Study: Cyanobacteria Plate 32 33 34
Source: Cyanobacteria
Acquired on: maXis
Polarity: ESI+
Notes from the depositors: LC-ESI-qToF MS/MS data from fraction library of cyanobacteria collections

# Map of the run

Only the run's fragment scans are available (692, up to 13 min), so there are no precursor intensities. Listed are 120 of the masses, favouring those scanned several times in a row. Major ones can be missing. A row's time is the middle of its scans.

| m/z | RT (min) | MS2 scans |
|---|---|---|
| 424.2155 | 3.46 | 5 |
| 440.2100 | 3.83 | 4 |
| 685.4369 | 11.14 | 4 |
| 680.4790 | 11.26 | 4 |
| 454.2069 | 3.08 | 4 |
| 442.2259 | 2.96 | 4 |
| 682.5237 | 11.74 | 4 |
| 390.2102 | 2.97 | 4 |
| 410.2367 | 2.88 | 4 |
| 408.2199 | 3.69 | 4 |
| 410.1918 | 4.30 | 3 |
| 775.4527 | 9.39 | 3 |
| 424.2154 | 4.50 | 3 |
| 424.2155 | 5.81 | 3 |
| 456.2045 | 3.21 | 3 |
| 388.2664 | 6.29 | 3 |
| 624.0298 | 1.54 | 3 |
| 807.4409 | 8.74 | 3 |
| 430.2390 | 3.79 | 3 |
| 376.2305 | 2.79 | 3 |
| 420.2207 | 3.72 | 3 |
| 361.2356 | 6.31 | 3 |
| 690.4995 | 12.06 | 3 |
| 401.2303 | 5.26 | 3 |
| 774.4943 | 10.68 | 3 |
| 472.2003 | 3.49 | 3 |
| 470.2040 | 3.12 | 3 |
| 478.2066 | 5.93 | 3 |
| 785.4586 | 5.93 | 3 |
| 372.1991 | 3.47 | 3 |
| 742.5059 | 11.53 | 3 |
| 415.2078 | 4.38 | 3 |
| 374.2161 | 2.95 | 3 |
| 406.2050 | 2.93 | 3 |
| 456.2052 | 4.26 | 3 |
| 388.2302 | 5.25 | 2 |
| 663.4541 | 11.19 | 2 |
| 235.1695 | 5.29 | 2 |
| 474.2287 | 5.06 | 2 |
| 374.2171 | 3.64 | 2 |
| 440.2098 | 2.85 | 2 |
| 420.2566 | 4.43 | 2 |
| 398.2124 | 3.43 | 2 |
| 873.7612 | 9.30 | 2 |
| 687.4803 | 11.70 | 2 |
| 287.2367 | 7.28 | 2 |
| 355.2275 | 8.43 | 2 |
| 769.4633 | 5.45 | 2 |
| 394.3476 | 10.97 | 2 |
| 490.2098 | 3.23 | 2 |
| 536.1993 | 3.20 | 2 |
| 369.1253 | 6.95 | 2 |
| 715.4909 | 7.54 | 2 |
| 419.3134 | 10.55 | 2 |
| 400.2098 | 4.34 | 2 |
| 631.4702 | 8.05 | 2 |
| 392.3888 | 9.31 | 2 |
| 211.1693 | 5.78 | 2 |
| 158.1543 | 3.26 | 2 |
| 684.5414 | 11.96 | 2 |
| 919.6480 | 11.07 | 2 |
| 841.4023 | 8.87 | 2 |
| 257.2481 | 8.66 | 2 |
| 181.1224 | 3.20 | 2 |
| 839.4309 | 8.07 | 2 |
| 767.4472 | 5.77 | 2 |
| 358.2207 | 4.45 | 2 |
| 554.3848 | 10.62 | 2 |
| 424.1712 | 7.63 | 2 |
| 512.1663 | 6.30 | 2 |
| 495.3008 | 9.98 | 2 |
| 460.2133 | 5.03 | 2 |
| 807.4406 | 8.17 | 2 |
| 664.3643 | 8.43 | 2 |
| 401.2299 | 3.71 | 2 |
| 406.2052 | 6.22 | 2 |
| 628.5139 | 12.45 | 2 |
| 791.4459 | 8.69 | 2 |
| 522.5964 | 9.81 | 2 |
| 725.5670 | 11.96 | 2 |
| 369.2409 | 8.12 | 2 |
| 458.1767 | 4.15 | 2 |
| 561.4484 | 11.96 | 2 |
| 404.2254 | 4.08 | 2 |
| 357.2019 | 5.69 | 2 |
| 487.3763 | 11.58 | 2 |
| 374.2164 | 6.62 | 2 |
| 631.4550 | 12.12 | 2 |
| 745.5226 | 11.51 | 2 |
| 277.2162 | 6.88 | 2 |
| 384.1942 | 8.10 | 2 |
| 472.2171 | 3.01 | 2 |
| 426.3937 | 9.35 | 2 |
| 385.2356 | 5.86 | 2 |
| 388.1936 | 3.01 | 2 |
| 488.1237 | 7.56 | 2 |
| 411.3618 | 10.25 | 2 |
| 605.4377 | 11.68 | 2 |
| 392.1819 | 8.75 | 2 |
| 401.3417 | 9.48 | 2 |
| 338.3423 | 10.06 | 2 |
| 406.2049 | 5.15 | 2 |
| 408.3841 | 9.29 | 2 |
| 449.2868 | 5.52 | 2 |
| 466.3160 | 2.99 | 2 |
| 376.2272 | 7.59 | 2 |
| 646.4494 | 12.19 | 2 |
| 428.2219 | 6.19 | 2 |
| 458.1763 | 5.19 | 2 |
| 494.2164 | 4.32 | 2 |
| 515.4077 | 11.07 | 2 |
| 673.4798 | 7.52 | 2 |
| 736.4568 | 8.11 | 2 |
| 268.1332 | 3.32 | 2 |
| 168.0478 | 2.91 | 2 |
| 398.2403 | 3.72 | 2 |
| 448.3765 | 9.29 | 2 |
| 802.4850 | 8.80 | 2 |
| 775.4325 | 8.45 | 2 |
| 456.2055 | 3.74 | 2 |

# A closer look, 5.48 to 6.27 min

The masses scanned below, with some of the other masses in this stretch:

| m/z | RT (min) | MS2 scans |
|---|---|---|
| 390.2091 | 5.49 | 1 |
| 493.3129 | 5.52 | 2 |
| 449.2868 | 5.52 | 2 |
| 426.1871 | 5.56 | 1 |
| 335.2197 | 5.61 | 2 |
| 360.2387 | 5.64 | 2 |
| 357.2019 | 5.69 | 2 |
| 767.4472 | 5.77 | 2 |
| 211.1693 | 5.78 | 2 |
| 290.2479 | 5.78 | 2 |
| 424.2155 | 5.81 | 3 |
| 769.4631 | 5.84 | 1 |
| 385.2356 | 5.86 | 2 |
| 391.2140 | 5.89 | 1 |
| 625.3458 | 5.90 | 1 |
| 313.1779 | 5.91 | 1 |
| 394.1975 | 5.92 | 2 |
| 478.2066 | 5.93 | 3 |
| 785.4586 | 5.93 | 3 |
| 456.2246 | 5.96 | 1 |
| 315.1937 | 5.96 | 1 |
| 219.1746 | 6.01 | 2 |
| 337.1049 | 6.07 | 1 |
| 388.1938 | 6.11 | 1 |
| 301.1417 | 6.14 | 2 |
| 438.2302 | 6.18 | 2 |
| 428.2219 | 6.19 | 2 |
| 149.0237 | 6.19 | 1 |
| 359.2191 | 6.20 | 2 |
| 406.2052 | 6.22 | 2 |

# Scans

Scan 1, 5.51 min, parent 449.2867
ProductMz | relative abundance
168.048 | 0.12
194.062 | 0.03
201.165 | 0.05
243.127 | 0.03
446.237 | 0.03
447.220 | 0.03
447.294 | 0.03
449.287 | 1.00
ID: Best ion formula, uncertain: C24H42NaO6+. A better scan would help confirm this.

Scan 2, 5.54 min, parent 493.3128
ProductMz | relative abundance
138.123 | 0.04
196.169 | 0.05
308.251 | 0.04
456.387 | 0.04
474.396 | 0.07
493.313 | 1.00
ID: Best ion formula, uncertain: C26H46NaO7+. A better scan would help confirm this.

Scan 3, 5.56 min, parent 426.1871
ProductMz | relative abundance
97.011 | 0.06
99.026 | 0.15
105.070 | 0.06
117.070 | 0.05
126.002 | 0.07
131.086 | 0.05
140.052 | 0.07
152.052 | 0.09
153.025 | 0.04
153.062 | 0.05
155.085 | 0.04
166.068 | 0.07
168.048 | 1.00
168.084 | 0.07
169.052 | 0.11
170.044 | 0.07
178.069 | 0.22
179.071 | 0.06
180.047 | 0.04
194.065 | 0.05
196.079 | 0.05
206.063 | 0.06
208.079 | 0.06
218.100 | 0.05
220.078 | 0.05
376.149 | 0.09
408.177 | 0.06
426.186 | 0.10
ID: Small ions: 117.070 C9H9+, 105.070 C8H9+. Candidate ion formulas, none certain: C21H33NO4PS+ 0.12.

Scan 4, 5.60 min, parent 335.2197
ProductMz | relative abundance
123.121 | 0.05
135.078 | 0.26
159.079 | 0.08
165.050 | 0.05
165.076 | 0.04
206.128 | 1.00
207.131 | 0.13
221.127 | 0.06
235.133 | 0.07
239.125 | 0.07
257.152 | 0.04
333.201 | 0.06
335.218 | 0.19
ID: Fragment formulas: 159.079 C9H12NaO+, 135.078 C7H12NaO+. Ion C18H32NaO4+, likely [M+Na]+ of C18H32O4; structure open.

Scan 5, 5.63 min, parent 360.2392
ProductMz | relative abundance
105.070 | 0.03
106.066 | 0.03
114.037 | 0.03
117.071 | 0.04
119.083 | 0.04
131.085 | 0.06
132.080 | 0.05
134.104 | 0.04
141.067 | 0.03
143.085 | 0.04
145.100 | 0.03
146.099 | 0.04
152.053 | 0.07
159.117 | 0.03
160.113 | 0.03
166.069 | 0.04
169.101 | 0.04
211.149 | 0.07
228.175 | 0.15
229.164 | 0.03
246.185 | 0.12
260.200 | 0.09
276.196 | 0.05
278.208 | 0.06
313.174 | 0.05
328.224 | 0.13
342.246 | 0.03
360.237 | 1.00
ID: Small ions: 169.101 C13H13+, 131.085 C10H11+, 117.071 C9H9+, 106.066 C7H8N+, 105.070 C8H9+. Candidate ion formulas, none certain: C18H34NO6+ 0.44.

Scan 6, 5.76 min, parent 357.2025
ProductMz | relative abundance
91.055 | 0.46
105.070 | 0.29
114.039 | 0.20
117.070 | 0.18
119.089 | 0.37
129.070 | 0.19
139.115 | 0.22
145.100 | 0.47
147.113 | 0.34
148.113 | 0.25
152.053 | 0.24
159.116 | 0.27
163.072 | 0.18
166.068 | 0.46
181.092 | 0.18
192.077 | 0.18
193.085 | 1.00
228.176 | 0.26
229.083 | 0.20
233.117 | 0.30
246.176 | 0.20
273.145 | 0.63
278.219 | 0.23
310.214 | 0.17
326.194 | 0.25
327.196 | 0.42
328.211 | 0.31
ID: Elutes with scan 4, and the two masses fit one molecule, C18H32O4, as [M+Na]+ there and [M+2Na-H]+ here. Going by this scan only: Best ion formula, uncertain: C20H30NaO4+. A better scan would help confirm this.

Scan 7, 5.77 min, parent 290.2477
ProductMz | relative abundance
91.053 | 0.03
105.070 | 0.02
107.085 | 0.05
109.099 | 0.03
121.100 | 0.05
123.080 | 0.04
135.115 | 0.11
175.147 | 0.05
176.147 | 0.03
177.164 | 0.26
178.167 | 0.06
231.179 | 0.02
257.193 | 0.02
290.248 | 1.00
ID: Best ion formula, uncertain: C19H32NO+.

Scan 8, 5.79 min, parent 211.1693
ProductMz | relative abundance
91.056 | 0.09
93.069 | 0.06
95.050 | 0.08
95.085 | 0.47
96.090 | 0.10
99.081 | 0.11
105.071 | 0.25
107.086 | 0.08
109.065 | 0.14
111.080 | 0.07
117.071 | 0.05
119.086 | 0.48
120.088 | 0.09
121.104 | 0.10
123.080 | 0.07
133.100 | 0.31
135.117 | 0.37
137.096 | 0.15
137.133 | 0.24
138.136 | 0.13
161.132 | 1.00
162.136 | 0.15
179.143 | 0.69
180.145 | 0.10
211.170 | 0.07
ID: Mass differences fit CH4O to 179.143. A weak lead: FA 12:2 methyl ester, C13H22O2, [M+H]+.

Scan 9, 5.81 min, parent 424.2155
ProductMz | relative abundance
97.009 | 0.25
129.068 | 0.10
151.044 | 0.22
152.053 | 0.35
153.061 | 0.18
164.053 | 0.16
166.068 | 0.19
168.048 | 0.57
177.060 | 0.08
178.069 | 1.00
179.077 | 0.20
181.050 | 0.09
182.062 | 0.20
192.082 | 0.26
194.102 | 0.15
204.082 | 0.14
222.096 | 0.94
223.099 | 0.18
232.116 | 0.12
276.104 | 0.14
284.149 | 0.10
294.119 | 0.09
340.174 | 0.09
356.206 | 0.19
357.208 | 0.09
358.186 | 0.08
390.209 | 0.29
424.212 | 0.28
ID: Candidate ion formulas, none certain: C22H34NO5S+ 0.60.

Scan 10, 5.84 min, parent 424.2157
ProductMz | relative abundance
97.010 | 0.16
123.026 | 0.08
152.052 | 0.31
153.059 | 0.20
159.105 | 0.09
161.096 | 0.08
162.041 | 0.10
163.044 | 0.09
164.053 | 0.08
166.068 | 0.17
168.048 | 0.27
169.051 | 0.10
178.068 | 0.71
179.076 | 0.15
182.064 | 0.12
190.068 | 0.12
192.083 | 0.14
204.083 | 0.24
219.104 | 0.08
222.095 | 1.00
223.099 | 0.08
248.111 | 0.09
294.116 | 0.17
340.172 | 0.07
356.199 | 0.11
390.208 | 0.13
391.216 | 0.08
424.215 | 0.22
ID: Candidate ion formulas, none certain: C22H34NO5S+ 0.56. The first would be C22H33NO5S as [M+H]+.

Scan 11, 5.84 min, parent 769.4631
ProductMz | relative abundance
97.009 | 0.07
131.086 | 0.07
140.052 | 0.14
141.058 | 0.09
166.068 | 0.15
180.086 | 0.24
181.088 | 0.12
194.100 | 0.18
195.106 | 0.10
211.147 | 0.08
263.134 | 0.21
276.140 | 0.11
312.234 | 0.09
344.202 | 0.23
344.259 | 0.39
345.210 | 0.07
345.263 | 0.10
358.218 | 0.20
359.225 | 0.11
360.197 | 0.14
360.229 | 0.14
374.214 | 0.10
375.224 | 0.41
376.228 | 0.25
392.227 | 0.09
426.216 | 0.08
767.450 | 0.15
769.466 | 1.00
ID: Small ions: 131.086 C10H11+.

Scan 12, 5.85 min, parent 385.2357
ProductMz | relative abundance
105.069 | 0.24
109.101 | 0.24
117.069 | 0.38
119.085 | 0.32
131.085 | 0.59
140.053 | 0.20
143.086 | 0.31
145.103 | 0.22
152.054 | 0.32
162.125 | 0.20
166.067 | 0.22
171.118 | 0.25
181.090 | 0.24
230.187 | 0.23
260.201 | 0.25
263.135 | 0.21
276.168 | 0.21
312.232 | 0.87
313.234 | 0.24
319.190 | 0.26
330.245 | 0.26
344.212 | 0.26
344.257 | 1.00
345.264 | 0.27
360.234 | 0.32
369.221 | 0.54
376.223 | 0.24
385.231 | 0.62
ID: Small ions: 171.118 C13H15+, 143.086 C11H11+, 131.085 C10H11+, 119.085 C9H11+, 117.069 C9H9+.

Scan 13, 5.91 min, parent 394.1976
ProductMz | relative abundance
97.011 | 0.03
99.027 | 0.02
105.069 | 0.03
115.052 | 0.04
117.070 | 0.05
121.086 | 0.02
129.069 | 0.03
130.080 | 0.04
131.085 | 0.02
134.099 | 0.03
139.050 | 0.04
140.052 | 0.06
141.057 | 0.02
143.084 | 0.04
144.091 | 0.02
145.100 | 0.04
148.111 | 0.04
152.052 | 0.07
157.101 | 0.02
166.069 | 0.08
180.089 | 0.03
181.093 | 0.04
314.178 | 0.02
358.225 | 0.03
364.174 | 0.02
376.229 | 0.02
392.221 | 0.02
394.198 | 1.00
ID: Small ions: 157.101 C12H13+, 139.050 C6H7N2O2+, 129.069 C10H9+, 117.070 C9H9+, 105.069 C8H9+.

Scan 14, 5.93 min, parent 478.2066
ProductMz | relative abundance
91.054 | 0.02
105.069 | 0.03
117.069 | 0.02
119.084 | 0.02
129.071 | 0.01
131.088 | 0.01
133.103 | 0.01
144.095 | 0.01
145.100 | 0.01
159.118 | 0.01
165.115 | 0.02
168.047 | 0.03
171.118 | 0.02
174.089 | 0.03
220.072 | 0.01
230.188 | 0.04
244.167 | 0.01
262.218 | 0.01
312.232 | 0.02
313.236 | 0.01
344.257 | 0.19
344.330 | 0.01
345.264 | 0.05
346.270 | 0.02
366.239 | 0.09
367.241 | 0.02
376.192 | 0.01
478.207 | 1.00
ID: Small ions: 159.118 C12H15+, 117.069 C9H9+, 105.069 C8H9+, 91.054 C7H7+.

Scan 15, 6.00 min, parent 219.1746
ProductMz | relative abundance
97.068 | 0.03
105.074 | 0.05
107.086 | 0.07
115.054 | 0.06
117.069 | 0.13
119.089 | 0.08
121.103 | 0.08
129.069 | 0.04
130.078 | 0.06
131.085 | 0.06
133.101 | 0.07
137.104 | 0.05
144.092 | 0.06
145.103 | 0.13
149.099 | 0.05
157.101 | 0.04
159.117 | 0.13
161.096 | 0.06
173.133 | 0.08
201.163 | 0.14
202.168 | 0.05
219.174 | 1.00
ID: The ion is C15H23O+.

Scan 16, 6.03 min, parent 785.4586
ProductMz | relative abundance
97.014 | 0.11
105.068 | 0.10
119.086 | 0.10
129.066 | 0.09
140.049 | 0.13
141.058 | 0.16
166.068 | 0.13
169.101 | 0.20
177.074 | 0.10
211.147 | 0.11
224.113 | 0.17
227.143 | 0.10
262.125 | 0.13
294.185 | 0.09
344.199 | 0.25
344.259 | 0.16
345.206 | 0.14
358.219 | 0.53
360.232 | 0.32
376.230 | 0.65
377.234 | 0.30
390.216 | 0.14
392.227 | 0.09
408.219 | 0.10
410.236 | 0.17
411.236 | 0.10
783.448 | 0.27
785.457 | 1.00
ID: Small ions: 169.101 C13H13+, 119.086 C9H11+.

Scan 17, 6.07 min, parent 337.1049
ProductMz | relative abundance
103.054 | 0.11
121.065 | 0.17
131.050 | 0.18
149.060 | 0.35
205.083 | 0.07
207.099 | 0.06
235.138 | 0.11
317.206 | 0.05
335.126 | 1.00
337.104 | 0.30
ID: Best ion formula, uncertain: C18H18NaO5+. Another ion of the same compound would help confirm this.

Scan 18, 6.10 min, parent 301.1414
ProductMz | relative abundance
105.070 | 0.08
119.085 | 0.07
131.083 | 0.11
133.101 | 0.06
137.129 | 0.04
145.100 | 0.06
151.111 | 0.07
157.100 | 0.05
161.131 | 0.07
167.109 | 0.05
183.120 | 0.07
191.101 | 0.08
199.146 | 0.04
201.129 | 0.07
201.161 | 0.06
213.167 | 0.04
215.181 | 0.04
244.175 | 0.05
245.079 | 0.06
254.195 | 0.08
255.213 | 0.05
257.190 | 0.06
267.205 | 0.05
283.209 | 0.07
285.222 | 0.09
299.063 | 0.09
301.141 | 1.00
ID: Mass differences fit C4H8 to 245.079. The ion is C16H22NaO4+.

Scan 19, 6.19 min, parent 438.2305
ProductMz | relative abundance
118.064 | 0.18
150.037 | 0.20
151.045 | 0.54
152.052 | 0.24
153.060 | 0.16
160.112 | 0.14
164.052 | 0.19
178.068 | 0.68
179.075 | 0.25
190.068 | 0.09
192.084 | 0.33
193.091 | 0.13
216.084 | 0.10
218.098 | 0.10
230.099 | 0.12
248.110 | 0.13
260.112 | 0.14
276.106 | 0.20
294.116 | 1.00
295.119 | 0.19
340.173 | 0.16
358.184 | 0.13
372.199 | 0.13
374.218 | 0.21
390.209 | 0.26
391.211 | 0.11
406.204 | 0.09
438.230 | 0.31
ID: Small ions: 160.112 C11H14N+, 118.064 C8H8N+.

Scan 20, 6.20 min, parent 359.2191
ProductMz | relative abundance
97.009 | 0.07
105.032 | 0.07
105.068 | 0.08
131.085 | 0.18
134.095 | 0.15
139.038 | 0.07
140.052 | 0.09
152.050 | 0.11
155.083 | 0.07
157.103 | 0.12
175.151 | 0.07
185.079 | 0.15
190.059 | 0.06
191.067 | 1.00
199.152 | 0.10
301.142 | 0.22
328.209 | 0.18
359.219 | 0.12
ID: Ion C20H32NaO4+, likely [M+Na]+ of C20H32O4; structure open.

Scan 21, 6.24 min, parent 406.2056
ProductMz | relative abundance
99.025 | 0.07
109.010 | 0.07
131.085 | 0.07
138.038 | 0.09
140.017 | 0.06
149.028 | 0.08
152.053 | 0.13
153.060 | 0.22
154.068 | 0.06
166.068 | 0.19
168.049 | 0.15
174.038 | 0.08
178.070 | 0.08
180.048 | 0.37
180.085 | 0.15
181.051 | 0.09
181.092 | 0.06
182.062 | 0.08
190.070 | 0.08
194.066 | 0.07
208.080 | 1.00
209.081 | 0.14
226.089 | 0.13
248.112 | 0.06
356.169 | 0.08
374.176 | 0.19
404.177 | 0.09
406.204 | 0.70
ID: Best ion formula, uncertain: C22H32NO4S+. A better scan would help confirm this.

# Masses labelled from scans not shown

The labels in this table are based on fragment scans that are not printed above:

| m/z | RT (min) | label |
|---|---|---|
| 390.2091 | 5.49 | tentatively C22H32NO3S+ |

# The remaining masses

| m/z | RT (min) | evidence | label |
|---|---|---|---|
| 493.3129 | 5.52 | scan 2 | tentatively C26H46NaO7+ |
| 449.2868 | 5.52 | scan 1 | tentatively C24H42NaO6+ |
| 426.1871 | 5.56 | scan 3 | unlabelled |
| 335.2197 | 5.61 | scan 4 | probably C18H32O4 [M+Na]+ |
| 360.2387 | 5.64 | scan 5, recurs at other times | unlabelled (perhaps background, or a peak's tail) |
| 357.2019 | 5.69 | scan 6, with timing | tentatively C20H30NaO4+, though it may just be [M+2Na-H]+ of the molecule that gives 335.2197 (C18H32O4) |
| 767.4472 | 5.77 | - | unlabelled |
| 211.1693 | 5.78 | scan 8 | tentatively FA 12:2 methyl ester, C13H22O2 [M+H]+ |
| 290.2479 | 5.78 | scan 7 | tentatively C19H32NO+ |
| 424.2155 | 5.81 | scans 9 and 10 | unlabelled |
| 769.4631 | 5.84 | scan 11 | unlabelled |
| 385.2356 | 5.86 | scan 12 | unlabelled |
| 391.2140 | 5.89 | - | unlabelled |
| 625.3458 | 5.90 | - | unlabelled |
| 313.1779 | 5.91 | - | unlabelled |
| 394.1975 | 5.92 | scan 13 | unlabelled |
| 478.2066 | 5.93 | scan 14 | unlabelled |
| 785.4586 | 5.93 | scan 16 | unlabelled |
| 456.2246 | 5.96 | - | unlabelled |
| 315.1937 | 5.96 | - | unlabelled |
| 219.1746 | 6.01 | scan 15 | C15H23O+ |
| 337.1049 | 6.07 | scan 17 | tentatively C18H18NaO5+ |
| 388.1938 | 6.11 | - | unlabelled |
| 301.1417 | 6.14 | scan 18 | probably C16H22NaO4+ |
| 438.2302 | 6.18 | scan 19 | unlabelled |
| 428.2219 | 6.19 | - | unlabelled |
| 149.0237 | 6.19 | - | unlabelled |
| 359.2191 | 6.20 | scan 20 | probably C20H32O4 [M+Na]+ |
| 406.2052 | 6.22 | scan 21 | tentatively C22H32NO4S+ |